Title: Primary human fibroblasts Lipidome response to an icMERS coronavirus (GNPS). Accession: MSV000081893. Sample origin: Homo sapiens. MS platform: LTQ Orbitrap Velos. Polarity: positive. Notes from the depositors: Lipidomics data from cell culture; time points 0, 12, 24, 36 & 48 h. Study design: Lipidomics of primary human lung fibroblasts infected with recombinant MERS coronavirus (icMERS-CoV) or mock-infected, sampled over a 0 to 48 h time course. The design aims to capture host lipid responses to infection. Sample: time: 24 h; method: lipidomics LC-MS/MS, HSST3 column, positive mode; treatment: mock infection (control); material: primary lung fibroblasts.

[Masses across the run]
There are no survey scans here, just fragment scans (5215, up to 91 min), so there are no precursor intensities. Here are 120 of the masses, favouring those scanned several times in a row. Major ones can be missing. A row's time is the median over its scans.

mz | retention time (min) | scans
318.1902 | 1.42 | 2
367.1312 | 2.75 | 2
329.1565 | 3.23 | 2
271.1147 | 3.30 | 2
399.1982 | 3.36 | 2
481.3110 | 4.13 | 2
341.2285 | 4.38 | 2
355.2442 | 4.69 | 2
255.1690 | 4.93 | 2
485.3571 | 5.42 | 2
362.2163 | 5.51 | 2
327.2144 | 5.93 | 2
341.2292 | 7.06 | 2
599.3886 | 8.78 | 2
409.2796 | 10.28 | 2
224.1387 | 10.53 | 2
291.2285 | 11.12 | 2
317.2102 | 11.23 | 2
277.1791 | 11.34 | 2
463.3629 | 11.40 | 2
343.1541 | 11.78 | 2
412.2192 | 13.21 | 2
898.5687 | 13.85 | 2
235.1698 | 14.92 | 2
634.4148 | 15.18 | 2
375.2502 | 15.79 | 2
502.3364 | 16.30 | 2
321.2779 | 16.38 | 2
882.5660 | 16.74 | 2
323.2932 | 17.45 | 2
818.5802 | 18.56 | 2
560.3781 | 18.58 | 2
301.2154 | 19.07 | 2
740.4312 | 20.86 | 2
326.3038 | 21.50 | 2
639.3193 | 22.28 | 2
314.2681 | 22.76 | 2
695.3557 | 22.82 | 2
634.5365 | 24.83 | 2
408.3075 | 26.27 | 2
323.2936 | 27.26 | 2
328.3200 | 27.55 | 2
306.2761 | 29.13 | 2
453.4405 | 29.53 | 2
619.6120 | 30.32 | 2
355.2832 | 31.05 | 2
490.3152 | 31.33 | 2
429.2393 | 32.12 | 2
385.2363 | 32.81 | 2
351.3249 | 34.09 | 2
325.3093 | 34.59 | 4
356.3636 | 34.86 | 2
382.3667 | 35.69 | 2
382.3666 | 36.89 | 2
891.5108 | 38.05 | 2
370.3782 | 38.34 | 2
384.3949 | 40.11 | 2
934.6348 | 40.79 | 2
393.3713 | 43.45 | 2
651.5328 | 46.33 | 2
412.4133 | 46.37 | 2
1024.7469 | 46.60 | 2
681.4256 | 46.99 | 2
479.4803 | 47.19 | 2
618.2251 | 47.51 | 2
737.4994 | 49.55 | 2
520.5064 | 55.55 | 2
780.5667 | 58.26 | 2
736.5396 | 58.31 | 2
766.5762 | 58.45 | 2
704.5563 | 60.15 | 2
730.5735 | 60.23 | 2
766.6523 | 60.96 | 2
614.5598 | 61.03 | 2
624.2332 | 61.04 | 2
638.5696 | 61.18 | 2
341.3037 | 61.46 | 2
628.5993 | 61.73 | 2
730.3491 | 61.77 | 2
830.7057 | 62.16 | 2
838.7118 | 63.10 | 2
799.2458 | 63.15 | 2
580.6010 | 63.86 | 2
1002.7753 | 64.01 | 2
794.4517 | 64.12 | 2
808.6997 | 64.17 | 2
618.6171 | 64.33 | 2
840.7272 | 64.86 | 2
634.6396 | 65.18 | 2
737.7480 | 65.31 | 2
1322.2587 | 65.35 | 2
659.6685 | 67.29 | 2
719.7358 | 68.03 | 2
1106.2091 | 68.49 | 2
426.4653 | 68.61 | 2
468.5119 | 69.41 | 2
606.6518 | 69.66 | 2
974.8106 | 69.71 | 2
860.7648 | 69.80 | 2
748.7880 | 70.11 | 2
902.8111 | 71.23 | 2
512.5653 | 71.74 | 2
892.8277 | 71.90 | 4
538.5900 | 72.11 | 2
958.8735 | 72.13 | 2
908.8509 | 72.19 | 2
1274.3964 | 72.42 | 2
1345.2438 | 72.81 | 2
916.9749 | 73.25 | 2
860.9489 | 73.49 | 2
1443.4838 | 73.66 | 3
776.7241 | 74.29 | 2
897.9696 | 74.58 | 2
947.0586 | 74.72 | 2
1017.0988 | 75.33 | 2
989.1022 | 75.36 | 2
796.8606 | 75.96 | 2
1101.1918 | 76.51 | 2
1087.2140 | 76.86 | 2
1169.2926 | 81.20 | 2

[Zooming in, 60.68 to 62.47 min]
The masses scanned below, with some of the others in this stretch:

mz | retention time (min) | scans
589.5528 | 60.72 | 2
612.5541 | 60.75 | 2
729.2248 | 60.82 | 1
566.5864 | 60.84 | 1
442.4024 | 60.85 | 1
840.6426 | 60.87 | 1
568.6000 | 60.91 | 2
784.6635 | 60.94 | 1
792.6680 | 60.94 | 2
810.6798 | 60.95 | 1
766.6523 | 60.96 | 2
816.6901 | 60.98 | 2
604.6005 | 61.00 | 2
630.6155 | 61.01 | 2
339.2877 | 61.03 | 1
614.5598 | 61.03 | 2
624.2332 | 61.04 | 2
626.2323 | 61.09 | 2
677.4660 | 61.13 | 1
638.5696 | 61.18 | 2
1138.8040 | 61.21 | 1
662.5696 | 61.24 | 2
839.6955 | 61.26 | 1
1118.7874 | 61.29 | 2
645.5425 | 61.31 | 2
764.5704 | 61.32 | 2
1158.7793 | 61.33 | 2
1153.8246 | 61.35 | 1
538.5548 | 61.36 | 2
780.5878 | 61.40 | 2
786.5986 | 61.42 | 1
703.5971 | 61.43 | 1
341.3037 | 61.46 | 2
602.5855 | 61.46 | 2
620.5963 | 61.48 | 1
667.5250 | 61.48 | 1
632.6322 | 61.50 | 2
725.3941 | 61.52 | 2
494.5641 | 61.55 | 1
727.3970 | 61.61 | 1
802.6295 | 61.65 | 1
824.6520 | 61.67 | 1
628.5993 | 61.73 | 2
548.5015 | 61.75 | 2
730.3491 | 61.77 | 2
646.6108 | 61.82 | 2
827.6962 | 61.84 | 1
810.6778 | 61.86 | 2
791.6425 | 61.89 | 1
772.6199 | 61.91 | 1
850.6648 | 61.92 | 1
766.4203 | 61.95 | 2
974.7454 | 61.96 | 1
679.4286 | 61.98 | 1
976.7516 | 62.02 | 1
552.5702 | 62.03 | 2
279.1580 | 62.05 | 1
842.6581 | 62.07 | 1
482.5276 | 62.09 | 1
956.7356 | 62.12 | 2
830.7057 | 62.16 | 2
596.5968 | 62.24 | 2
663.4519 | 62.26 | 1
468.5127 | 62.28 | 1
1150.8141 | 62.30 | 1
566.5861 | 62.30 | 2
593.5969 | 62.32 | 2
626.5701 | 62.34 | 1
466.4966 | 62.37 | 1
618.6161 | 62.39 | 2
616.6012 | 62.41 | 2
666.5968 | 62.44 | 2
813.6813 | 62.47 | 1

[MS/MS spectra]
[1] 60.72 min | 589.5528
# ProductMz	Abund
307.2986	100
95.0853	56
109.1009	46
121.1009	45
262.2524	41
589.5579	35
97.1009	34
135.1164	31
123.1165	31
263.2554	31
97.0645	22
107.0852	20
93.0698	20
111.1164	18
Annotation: C39H73O3+; most likely C39H72O3 as [M+H]+. No structure assigned.

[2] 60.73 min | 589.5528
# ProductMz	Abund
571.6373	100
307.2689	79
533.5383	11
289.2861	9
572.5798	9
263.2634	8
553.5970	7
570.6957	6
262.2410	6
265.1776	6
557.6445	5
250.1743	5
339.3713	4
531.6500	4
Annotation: Composition C39H73O3+; not identified further. A better scan would help confirm this. Some main peaks are unassigned, so the spectrum may be mixed.

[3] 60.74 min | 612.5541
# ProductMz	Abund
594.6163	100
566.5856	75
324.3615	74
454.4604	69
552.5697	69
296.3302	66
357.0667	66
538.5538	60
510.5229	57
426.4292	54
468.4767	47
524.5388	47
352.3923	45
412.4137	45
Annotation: Mass differences fit C2H2O3 to 538.5538. Assigned ions: 538.5538 C35H72NO2+, 454.4604 C29H60NO2+, 324.3615 C22H46N+, 296.3302 C20H42N+. Composition C37H74NO5+; not identified further.

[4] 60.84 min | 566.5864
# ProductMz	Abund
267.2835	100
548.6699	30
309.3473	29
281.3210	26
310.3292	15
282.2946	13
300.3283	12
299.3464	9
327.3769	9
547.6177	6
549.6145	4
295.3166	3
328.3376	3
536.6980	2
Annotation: Best ion formula, uncertain: C37H76NO2+. A better scan would help confirm this. Some main peaks are unassigned, so the spectrum may be mixed.

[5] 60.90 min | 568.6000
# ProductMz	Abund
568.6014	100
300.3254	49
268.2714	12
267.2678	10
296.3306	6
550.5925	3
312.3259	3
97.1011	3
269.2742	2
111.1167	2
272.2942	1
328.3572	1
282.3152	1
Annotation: Formula C37H77NO2 ([M+H]+), rings plus double bonds: 0. No structure assigned.

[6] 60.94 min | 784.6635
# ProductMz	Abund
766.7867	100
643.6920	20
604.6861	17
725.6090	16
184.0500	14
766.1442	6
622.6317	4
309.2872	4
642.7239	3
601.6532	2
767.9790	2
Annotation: Best ion formula, uncertain: C46H90NO8+. Another ion of the same compound would help confirm this. Some main peaks are unassigned, so the spectrum may be mixed.

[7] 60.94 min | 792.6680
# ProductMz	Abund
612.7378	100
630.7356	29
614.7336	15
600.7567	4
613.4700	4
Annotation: Composition C48H90NO7+; not identified further. A better scan would help confirm this. Some main peaks are unassigned, so the spectrum may be mixed.

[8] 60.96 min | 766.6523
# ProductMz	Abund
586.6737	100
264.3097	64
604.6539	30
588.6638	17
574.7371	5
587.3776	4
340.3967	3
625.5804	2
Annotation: Composition C46H88NO7+; not identified further. A better scan would help confirm this. Some main peaks are unassigned, so the spectrum may be mixed.

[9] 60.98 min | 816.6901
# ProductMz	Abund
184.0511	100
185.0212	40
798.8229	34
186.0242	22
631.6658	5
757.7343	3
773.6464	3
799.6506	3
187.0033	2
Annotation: A weak lead: SM 41:2;O2, C46H91N2O6P, [M+NH4]+.

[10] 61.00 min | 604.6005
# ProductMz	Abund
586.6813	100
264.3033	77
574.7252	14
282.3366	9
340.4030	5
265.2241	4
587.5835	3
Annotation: Best ion formula, uncertain: C40H78NO2+. A better scan would help confirm this. Some main peaks are unassigned, so the spectrum may be mixed.

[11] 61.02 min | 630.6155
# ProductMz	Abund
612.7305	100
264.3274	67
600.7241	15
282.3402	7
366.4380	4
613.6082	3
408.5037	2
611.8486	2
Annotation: Composition C42H80NO2+; not identified further. A better scan would help confirm this. Some main peaks are unassigned, so the spectrum may be mixed.

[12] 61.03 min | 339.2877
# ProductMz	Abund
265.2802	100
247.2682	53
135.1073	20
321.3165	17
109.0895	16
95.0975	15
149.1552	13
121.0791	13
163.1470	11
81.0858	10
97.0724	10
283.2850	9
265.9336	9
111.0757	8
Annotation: Composition C21H39O3+; not identified further. A better scan would help confirm this. Some main peaks are unassigned, so the spectrum may be mixed.

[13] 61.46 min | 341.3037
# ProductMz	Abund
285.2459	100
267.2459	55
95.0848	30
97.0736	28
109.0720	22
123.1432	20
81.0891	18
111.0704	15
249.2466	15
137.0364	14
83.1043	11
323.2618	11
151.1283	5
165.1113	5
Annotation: Best ion formula, uncertain: C21H41O3+. Some main peaks are unassigned, so the spectrum may be mixed.

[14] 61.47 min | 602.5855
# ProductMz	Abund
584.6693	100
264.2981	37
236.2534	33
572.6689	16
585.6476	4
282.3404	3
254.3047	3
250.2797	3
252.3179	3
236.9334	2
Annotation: Composition C40H76NO2+; not identified further. A better scan would help confirm this. Some main peaks are unassigned, so the spectrum may be mixed.

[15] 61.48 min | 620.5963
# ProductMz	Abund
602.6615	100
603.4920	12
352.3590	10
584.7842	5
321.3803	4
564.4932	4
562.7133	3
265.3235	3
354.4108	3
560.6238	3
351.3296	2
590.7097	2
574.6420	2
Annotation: Best ion formula, uncertain: C40H78NO3+. Another ion of the same compound would help confirm this.

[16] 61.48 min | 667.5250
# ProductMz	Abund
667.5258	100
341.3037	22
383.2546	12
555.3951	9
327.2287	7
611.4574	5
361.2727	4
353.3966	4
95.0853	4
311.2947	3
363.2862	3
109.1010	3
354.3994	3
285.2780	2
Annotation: C41H72NaO5+; most likely C41H72O5 as [M+Na]+. No structure assigned. Class: Glycerolipids.

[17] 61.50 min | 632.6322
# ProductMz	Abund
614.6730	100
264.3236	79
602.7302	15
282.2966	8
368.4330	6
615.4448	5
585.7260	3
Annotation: Composition C42H82NO2+; not identified further. A better scan would help confirm this. Some main peaks are unassigned, so the spectrum may be mixed.

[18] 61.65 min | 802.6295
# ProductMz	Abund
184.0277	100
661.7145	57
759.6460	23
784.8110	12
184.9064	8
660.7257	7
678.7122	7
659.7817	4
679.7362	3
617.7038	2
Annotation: Best ion formula, uncertain: C45H89NO8P+. A better scan would help confirm this.

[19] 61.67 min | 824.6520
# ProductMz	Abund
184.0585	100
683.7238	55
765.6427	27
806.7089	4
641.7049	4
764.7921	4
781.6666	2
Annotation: Best ion formula, uncertain: C48H91NO7P+. A better scan would help confirm this.

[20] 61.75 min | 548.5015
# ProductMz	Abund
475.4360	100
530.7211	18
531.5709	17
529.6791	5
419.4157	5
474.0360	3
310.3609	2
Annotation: Likely the lipid Cer 35:3;O2 (C35H65NO3, [M+H]+). A better scan would help confirm this.

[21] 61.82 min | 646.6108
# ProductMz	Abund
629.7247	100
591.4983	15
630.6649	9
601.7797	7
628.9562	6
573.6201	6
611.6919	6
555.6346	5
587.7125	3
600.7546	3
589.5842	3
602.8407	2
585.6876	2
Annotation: Best ion formula, uncertain: C42H80NO3+. A better scan would help confirm this. Some main peaks are unassigned, so the spectrum may be mixed.

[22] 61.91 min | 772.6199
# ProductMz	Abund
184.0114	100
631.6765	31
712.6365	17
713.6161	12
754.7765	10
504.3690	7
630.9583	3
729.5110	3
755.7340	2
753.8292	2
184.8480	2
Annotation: Best ion formula, uncertain: C44H87NO7P+. A better scan would help confirm this.

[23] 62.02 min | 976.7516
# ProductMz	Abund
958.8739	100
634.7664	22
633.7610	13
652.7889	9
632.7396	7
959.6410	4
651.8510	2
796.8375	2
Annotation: Best ion formula, uncertain: C54H104NO13+. What was isolated is the M+2 isotope of that ion.

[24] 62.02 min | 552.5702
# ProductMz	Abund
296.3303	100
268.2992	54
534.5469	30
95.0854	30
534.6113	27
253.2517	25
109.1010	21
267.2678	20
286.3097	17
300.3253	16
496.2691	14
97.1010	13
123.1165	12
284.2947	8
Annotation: C36H74NO2+; most likely C36H73NO2 as [M+H]+. No structure assigned.
Structure candidates for C36H73NO2 [M+H]+, most likely first:
- N-(1-hydroxyoctadecan-2-yl)octadecanamide, CCCCCCCCCCCCCCCCCC(=O)NC(CO)CCCCCCCCCCCCCCCC (6%)
- N-hydroxy-N-octadecyloctadecanamide, CCCCCCCCCCCCCCCCCCN(O)C(=O)CCCCCCCCCCCCCCCCC (5%)
- something else (89%)

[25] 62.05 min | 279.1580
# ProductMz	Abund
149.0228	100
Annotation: Tentatively Dibutyl phthalate, CCCCOC(=O)c1ccccc1C(=O)OCCCC or a related isomer (C16H22O4, [M+H]+). Class: Benzene and substituted derivatives.

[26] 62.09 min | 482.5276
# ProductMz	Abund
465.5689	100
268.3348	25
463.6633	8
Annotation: Composition C32H68NO+; not identified further. A better scan would help confirm this.

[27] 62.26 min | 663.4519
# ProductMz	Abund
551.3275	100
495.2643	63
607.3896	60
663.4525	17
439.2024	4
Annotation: Mass differences fit C4H8 to 607.3896. [M+H]+ of C42H63O4P; probably Tris(2,4-di-tert-butylphenyl)phosphate, CC(C)(C)c1ccc(OP(=O)(Oc2ccc(C(C)(C)C)cc2C(C)(C)C)Oc2ccc(C(C)(C)C)cc2C(C)(C)C)c(C(C)(C)C)c1 or a near isomer. Class: Organic phosphoric acids and derivatives.
Structure candidates for C42H63O4P [M+H]+, most likely first:
- Tris(2,4-di-tert-butylphenyl)phosphate, CC(C)(C)c1ccc(OP(=O)(Oc2ccc(C(C)(C)C)cc2C(C)(C)C)Oc2ccc(C(C)(C)C)cc2C(C)(C)C)c(C(C)(C)C)c1 (40%)
- tris(3,5-ditert-butylphenyl) phosphate, CC(C)(C)c1cc(OP(=O)(Oc2cc(C(C)(C)C)cc(C(C)(C)C)c2)Oc2cc(C(C)(C)C)cc(C(C)(C)C)c2)cc(C(C)(C)C)c1 (4%)
- something else (56%)

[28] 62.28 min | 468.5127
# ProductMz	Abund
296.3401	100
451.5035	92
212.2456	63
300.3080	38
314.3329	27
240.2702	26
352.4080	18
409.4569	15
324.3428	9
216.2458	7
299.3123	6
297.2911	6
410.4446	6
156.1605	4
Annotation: Best ion formula, uncertain: C31H66NO+. A better scan would help confirm this.

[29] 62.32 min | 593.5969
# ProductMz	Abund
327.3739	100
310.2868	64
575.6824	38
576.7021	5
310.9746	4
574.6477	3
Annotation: [M+H]+ of C38H76N2O2; probably CCCCCCCCCCCCCCCCCC(=O)NCCNC(=O)CCCCCCCCCCCCCCCCC or a near isomer. Class: Fatty Acyls. A better scan would help confirm this.

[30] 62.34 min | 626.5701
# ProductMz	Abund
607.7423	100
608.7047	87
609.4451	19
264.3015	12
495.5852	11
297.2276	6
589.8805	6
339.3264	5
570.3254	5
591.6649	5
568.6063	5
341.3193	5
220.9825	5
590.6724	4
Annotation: Peaks explained: 341.3193 C25H41+, 339.3264 C22H43O2+. Best ion formula, uncertain: C38H76NO5+.

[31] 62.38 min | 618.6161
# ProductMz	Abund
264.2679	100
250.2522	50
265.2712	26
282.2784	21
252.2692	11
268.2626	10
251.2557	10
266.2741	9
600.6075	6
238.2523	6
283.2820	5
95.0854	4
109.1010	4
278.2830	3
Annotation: Fragments are those of a ceramide. Mass fits Cer 41:1;O2, C41H81NO3, as [M+H-H2O]+.

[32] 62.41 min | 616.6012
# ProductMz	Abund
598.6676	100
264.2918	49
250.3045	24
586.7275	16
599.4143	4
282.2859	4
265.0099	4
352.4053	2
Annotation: Composition C41H78NO2+; not identified further. A better scan would help confirm this. Some main peaks are unassigned, so the spectrum may be mixed.

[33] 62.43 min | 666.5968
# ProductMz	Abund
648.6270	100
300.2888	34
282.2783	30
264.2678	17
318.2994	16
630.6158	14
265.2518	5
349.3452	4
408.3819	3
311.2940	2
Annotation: Best ion formula, uncertain: C41H80NO5+.

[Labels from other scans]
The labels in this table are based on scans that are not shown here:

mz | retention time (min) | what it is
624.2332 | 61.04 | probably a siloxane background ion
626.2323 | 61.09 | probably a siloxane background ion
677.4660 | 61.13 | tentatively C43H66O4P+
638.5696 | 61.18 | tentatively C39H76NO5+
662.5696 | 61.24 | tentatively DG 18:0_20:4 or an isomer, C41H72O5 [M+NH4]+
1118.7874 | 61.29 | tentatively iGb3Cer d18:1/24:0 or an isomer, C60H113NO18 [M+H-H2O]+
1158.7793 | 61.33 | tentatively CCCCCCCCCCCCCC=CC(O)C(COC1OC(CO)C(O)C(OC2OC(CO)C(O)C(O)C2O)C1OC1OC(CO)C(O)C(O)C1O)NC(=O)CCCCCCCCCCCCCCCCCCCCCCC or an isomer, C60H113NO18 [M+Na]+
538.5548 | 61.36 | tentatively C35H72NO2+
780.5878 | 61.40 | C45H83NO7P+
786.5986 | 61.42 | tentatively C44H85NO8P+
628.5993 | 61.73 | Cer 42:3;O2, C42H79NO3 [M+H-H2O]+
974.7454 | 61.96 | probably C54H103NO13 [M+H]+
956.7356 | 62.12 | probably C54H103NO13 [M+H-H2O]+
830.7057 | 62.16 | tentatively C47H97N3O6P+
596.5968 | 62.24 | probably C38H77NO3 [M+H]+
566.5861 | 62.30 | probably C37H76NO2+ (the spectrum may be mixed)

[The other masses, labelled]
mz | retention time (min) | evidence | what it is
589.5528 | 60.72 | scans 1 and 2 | probably C39H72O3 [M+H]+
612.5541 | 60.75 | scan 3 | C37H74NO5+
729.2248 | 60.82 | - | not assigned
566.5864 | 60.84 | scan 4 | tentatively C37H76NO2+ (the spectrum may be mixed)
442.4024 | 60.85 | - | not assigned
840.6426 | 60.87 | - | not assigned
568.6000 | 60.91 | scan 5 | probably C37H77NO2 [M+H]+
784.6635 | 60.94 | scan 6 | tentatively C46H90NO8+ (the spectrum may be mixed)
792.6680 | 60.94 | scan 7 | probably C48H90NO7+ (the spectrum may be mixed)
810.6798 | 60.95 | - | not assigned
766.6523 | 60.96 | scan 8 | probably C46H88NO7+ (the spectrum may be mixed)
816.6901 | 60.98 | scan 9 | tentatively SM 41:2;O2, C46H91N2O6P [M+NH4]+
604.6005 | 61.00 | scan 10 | tentatively C40H78NO2+ (the spectrum may be mixed)
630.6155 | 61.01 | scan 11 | probably C42H80NO2+ (the spectrum may be mixed)
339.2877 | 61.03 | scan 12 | probably C21H39O3+ (the spectrum may be mixed)
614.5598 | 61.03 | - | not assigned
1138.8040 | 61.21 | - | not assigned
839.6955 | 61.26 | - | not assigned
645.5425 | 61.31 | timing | probably [M+H]+ of the molecule that gives 662.5696 (tentatively DG 18:0_20:4 or an isomer)
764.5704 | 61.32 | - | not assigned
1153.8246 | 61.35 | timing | probably [M+NH4]+ of the molecule that gives 1158.7793 (C60H113NO18)
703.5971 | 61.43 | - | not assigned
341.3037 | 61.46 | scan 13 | tentatively C21H41O3+ (the spectrum may be mixed)
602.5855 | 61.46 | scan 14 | probably C40H76NO2+ (the spectrum may be mixed)
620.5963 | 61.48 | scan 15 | tentatively C40H78NO3+
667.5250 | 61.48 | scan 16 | probably C41H72O5 [M+Na]+
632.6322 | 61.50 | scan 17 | probably C42H82NO2+ (the spectrum may be mixed)
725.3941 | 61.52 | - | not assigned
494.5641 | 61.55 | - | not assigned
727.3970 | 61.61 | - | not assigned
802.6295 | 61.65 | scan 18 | tentatively C45H89NO8P+
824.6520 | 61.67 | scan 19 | tentatively C48H91NO7P+
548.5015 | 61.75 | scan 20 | likely Cer 35:3;O2, C35H65NO3 [M+H]+
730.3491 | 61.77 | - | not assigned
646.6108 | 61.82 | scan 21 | tentatively C42H80NO3+ (the spectrum may be mixed)
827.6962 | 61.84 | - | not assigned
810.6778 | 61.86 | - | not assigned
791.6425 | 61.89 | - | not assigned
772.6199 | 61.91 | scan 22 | tentatively C44H87NO7P+
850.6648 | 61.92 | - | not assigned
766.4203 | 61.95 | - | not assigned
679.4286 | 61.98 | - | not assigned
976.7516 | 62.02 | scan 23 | perhaps an isotope peak of C54H104NO13+
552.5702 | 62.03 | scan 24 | probably C36H73NO2 [M+H]+
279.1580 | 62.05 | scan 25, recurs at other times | tentatively Dibutyl phthalate or an isomer, C16H22O4 [M+H]+, usually a lab contaminant (perhaps background, or a peak's tail)
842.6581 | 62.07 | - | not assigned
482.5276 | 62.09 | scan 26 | probably C32H68NO+
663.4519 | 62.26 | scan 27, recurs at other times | likely Tris(2,4-di-tert-butylphenyl)phosphate or an isomer, C42H63O4P [M+H]+, usually a lab contaminant (perhaps background, or a peak's tail)
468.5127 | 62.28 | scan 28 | tentatively C31H66NO+
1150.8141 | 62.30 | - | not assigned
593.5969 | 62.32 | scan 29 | likely CCCCCCCCCCCCCCCCCC(=O)NCCNC(=O)CCCCCCCCCCCCCCCCC or an isomer, C38H76N2O2 [M+H]+, usually a lab contaminant
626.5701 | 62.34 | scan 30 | tentatively C38H76NO5+
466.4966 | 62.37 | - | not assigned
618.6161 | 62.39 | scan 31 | Cer 41:1;O2, C41H81NO3 [M+H-H2O]+
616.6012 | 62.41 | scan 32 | probably C41H78NO2+ (the spectrum may be mixed)
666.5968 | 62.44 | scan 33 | tentatively C41H80NO5+
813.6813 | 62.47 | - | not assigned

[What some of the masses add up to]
- At 61.24 min, 2 masses probably come from one molecule, tentatively DG 18:0_20:4 or an isomer (C41H72O5): 662.5696 [M+NH4]+ and 645.5425 [M+H]+.
- At 61.33 min, 2 masses probably come from one molecule, tentatively CCCCCCCCCCCCCC=CC(O)C(COC1OC(CO)C(O)C(OC2OC(CO)C(O)C(O)C2O)C1OC1OC(CO)C(O)C(O)C1O)NC(=O)CCCCCCCCCCCCCCCCCCCCCCC or an isomer (C60H113NO18): 1158.7793 [M+Na]+ and 1153.8246 [M+NH4]+.